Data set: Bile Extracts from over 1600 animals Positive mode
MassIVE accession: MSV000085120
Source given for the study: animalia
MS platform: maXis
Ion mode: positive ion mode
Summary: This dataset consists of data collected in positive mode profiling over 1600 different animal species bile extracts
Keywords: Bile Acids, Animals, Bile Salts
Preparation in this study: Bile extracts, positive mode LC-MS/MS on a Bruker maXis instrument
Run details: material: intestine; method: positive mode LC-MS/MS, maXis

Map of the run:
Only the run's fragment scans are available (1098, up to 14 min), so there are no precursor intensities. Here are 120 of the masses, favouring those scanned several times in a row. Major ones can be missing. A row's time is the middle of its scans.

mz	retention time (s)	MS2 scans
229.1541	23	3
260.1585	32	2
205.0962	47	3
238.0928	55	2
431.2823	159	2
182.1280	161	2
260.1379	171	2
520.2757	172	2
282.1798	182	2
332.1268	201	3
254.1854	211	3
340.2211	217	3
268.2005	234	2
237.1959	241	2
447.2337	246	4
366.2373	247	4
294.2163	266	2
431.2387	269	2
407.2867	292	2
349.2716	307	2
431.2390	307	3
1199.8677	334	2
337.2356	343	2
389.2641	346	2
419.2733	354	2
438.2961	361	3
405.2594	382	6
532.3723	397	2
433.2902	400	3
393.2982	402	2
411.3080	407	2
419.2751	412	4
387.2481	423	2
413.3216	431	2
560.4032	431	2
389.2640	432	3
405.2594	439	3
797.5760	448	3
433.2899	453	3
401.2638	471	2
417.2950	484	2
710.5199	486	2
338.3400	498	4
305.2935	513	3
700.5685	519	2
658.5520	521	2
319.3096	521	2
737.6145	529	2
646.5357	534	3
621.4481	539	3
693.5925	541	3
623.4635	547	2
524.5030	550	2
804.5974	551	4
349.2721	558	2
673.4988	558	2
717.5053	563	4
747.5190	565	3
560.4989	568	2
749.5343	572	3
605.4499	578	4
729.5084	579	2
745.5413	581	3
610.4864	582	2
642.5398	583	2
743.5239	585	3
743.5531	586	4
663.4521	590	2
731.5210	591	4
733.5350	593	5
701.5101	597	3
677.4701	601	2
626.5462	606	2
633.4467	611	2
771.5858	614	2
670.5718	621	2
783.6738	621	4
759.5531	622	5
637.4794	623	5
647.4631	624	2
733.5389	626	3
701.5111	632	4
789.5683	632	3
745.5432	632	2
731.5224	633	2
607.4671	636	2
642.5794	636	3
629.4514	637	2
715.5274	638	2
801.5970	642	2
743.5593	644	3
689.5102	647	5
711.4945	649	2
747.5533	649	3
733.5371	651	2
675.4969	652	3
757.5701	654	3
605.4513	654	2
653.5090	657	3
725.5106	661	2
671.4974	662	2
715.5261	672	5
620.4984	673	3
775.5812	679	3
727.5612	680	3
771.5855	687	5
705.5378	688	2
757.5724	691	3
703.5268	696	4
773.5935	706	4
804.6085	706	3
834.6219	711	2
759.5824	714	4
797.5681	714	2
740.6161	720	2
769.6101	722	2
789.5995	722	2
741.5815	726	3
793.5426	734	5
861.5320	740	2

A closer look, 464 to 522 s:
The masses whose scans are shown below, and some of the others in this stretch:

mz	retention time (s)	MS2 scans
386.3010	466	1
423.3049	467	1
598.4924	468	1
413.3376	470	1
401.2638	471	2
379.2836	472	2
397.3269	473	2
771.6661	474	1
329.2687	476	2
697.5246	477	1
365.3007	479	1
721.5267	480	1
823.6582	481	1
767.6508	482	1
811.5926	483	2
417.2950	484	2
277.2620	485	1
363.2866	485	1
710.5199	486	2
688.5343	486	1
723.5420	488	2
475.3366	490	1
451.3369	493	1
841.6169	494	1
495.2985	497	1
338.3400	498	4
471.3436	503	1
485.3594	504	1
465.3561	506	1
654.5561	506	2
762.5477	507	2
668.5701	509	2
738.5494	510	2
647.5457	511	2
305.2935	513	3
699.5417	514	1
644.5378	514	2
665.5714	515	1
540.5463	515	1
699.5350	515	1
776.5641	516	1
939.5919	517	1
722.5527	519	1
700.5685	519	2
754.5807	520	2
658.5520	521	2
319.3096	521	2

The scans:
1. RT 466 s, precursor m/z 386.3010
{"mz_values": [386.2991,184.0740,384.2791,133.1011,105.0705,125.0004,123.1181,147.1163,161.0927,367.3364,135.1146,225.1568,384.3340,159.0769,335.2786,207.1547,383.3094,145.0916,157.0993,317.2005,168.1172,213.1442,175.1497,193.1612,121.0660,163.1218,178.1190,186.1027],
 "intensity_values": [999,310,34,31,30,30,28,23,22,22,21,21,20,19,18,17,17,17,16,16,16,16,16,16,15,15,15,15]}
Small ions: 147.1163 C11H15+, 133.1011 C10H13+, 105.0705 C8H9+.

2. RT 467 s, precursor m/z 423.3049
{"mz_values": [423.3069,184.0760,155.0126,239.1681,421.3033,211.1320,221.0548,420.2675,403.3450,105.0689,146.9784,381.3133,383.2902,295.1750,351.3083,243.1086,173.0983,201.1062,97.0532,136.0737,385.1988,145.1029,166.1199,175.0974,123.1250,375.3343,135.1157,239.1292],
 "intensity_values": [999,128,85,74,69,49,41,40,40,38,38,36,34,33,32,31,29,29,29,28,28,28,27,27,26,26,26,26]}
No annotation.

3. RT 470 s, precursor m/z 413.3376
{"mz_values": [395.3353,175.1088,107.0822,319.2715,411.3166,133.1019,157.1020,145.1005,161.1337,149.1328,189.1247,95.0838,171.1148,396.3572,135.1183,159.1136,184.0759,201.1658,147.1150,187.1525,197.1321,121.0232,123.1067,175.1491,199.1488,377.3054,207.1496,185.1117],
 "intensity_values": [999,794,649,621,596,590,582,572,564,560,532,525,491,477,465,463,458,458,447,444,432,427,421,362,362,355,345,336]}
Small ions: 149.1328 C11H17+.

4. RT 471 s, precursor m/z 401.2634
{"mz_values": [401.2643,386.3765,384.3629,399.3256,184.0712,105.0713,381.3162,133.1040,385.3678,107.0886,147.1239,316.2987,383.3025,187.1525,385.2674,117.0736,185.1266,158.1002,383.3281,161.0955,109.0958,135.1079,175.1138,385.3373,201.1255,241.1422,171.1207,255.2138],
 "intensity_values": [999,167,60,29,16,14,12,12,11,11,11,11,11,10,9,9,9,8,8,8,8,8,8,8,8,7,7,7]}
Tentative composition C23H38NaO4+. Another ion of the same compound would help confirm this.

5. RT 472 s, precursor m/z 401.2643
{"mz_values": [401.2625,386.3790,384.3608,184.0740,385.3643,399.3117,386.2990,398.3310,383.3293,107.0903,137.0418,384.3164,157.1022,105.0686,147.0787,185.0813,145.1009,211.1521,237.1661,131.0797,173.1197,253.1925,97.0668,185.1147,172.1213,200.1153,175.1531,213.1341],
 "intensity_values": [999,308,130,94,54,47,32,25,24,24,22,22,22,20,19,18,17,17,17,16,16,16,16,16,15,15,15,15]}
Small ions: 145.1009 C11H13+, 131.0797 C5H11N2O2+.

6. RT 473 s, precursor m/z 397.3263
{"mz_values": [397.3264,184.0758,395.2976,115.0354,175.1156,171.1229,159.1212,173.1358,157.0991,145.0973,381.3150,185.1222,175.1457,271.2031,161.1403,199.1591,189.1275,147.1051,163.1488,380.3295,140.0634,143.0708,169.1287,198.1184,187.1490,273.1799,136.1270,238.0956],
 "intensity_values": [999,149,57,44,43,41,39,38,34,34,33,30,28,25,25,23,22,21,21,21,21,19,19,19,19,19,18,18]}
Small ions: 163.1488 C12H19+, 161.1403 C6H17N4O+.

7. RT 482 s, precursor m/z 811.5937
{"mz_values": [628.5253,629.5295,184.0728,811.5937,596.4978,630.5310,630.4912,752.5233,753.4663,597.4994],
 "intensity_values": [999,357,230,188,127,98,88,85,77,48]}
Tentatively the lipid SM 38:2;O4 (C43H85N2O8P, [M+Na]+). Estimated probability 0.68.
Fragment ions:
- 811.5937 C43H85N2NaO8P+ (precursor)
- 752.5233 C40H76NNaO8P+ loss of C3H9N

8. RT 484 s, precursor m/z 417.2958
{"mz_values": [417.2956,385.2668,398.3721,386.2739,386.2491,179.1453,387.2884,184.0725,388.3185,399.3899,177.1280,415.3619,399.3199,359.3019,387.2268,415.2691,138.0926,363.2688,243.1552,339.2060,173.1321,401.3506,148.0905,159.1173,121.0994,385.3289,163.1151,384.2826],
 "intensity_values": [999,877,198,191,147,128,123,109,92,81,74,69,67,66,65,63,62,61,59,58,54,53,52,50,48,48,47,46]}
Small ions: 173.1321 C13H17+, 159.1173 C12H15+.

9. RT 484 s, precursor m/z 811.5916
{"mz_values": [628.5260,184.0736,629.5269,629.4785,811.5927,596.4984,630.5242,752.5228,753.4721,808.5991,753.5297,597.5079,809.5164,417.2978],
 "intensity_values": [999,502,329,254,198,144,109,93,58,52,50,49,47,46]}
Tentatively the lipid SM 38:2;O4 (C43H85N2O8P, [M+Na]+). Estimated probability 0.67.
Fragment ions:
- 811.5927 C43H85N2NaO8P+ (precursor)
- 752.5228 C40H76NNaO8P+ loss of C3H9N

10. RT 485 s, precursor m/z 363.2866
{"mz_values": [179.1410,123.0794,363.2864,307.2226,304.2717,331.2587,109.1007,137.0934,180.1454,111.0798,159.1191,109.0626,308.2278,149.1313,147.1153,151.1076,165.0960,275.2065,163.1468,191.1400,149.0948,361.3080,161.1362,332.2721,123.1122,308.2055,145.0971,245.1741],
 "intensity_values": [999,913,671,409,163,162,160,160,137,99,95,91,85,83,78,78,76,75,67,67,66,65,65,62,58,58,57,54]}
Precursor loses CH4O to 331.2587, C4H8 to 307.2226.

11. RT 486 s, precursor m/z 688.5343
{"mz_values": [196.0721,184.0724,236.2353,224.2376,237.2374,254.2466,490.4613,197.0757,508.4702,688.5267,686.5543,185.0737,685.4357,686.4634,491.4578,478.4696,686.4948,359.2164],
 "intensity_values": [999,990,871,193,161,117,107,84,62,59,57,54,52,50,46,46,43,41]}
Probably SM 32:3;O2, C37H71N2O6P, as [M+NH4]+. Estimated probability 0.72.
Fragment ions:
- 490.4613 C32H60NO2+
- 478.4696 C30H60N3O+
- 254.2466 C16H32NO+
- 236.2353 C16H30N+
- 224.2376 C15H30N+

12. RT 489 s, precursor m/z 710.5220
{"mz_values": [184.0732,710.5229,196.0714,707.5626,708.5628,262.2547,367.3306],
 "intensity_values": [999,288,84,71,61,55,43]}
Tentative composition C37H74N3NaO6P+. Another ion of the same compound would help confirm this. Estimated probability 0.57.

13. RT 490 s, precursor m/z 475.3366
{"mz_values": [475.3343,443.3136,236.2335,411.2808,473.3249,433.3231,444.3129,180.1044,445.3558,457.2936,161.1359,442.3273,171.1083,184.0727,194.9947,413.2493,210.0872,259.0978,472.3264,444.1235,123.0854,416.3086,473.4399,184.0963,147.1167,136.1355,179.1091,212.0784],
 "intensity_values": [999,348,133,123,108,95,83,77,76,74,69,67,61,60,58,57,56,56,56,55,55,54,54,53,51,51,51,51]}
Precursor loses CH4O to 443.3136. Small ions: 147.1167 C11H15+.

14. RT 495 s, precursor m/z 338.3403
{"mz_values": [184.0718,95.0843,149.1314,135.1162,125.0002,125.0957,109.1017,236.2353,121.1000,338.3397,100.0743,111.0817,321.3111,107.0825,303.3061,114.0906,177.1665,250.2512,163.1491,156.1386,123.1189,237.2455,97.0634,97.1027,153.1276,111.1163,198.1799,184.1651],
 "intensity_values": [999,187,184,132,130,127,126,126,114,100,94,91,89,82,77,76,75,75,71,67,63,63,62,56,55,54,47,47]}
Small ions: 111.1163 C8H15+, 109.1017 C8H13+.

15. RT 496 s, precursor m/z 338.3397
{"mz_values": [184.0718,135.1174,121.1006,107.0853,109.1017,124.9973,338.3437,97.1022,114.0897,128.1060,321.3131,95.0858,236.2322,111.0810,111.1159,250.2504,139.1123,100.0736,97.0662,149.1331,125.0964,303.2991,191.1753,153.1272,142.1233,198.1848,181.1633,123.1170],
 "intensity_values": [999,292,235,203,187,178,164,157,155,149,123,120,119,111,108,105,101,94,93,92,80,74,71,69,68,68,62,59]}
Precursor loses NH3 to 321.3131. Small ions: 142.1233 C8H16NO+, 139.1123 C9H15O+, 135.1174 C10H15+, 123.1170 C9H15+, 111.1159 C8H15+, 111.0810 C7H11O+, 109.1017 C8H13+, 107.0853 C8H11+, 97.1022 C7H13+, 95.0858 C7H11+.

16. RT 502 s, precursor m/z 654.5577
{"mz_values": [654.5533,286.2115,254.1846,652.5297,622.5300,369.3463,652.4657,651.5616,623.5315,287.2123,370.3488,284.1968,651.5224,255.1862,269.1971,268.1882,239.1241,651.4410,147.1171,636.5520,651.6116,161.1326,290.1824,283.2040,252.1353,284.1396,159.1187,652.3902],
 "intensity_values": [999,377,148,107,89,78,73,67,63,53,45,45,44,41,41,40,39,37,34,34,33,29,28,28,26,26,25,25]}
Precursor loses CH4O to 622.5300. Small ions: 161.1326 C12H17+, 147.1171 C11H15+.

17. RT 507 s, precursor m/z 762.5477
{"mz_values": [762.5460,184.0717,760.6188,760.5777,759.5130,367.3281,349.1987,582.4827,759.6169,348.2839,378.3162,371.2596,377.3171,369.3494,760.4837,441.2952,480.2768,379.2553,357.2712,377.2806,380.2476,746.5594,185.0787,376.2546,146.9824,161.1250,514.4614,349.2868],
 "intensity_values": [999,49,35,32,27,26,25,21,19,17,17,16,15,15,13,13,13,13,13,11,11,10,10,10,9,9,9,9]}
Precursor loses C6H12O6 to 582.4827.

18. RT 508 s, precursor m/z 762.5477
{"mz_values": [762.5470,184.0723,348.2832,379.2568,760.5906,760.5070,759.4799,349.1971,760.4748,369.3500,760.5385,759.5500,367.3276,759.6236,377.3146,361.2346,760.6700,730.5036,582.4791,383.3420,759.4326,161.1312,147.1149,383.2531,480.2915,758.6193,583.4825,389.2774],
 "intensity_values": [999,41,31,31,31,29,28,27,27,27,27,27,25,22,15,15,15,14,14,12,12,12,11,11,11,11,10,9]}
No annotation.

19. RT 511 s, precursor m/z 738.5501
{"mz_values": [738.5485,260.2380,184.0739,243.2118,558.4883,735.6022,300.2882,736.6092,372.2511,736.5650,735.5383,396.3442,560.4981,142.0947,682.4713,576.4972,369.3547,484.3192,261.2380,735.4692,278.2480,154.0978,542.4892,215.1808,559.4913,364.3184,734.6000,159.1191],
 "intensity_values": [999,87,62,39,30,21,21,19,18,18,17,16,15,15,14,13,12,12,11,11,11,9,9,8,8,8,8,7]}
Precursor loses C6H10O5 to 576.4972, C6H12O6 to 558.4883.

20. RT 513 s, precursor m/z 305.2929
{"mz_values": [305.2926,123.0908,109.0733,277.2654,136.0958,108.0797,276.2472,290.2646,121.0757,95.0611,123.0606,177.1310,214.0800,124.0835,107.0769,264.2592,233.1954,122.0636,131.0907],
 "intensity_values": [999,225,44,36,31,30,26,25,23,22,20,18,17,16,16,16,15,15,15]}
Tentative composition C20H37N2+. A better scan would help confirm this. Estimated probability 0.85.
Fragment ions:
- 305.2926 C20H37N2+ (precursor)
- 277.2654 C18H33N2+ loss of C2H4
- 123.0908 C7H11N2+
- 121.0757 C7H9N2+
- 108.0797 C7H10N+
- 95.0611 C5H7N2+
Candidates for C20H36N2 [M+H]+, with the chance of each:
- 4-N-tetradecylbenzene-1,4-diamine, CCCCCCCCCCCCCCNc1ccc(N)cc1 0.31
- not listed 0.69

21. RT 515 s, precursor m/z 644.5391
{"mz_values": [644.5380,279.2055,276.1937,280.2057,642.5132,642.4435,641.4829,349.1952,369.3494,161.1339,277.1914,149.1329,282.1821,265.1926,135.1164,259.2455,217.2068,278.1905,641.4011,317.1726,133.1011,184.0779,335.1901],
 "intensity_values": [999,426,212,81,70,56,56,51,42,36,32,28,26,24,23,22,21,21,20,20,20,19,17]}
Small ions: 149.1329 C11H17+, 135.1164 C10H15+.

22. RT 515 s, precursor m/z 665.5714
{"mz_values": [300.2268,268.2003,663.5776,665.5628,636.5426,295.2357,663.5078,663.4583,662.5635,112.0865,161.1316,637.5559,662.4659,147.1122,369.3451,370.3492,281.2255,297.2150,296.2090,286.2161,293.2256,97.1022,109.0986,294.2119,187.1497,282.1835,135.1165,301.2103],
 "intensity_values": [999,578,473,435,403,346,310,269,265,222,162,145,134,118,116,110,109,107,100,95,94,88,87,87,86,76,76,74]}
Small ions: 135.1165 C10H15+, 97.1022 C7H13+.

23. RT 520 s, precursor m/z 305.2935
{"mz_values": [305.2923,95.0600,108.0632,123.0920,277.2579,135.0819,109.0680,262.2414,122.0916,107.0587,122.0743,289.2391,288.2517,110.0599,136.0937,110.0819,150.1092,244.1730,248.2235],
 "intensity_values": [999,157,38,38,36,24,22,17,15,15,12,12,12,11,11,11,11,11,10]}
Likely formula C20H36N2 ([M+H]+, ion C20H37N2+). A better scan would help confirm this. Estimated probability 0.74.
Fragment ions:
- 305.2923 C20H37N2+ (precursor)
- 123.0920 C7H11N2+
- 107.0587 C6H7N2+
- 95.0600 C5H7N2+
Candidates for C20H36N2 [M+H]+, with the chance of each:
- 2-hexadecylpyrazine, CCCCCCCCCCCCCCCCc1cnccn1 0.41
- 2-heptadec-1-enyl-1H-imidazole, CCCCCCCCCCCCCCCC=Cc1ncc[nH]1 0.10
- 2-hexadecylpyrimidine, CCCCCCCCCCCCCCCCc1ncccn1 0.04
- 4-hexadecylpyrimidine, CCCCCCCCCCCCCCCCc1ccncn1 0.04
- not listed 0.41

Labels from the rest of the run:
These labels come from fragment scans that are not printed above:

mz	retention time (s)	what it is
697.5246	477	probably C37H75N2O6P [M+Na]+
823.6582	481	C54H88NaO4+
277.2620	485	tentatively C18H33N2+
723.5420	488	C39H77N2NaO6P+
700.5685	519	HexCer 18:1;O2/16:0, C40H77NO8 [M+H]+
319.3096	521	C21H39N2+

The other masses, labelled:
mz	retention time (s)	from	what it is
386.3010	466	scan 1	not assigned
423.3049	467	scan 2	not assigned
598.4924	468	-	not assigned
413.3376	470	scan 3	not assigned
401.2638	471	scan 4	tentatively C23H38NaO4+
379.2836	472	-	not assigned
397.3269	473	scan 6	not assigned
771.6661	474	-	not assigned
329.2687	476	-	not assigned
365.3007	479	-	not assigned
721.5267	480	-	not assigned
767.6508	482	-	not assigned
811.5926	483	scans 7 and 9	tentatively SM 38:2;O4, C43H85N2O8P [M+Na]+
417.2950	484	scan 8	not assigned
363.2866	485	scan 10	not assigned
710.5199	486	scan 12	tentatively C37H74N3NaO6P+
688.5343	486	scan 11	likely SM 32:3;O2, C37H71N2O6P [M+NH4]+
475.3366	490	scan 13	not assigned
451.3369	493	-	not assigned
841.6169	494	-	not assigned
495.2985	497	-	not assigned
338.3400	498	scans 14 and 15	not assigned
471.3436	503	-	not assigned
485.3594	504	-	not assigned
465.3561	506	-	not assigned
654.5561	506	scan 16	not assigned
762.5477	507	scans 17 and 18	not assigned
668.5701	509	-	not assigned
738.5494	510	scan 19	not assigned
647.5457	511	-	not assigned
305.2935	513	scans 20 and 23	probably C20H36N2 [M+H]+
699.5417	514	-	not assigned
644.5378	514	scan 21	not assigned
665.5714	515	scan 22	not assigned
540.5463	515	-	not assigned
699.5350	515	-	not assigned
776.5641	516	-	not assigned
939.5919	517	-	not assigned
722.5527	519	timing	probably [M+Na]+ of the molecule that gives 700.5685 (HexCer 18:1;O2/16:0)
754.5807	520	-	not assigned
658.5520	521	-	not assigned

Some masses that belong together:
- At 519 s, 2 masses probably come from one molecule, HexCer 18:1;O2/16:0 (C40H77NO8): 700.5685 [M+H]+ and 722.5527 [M+Na]+.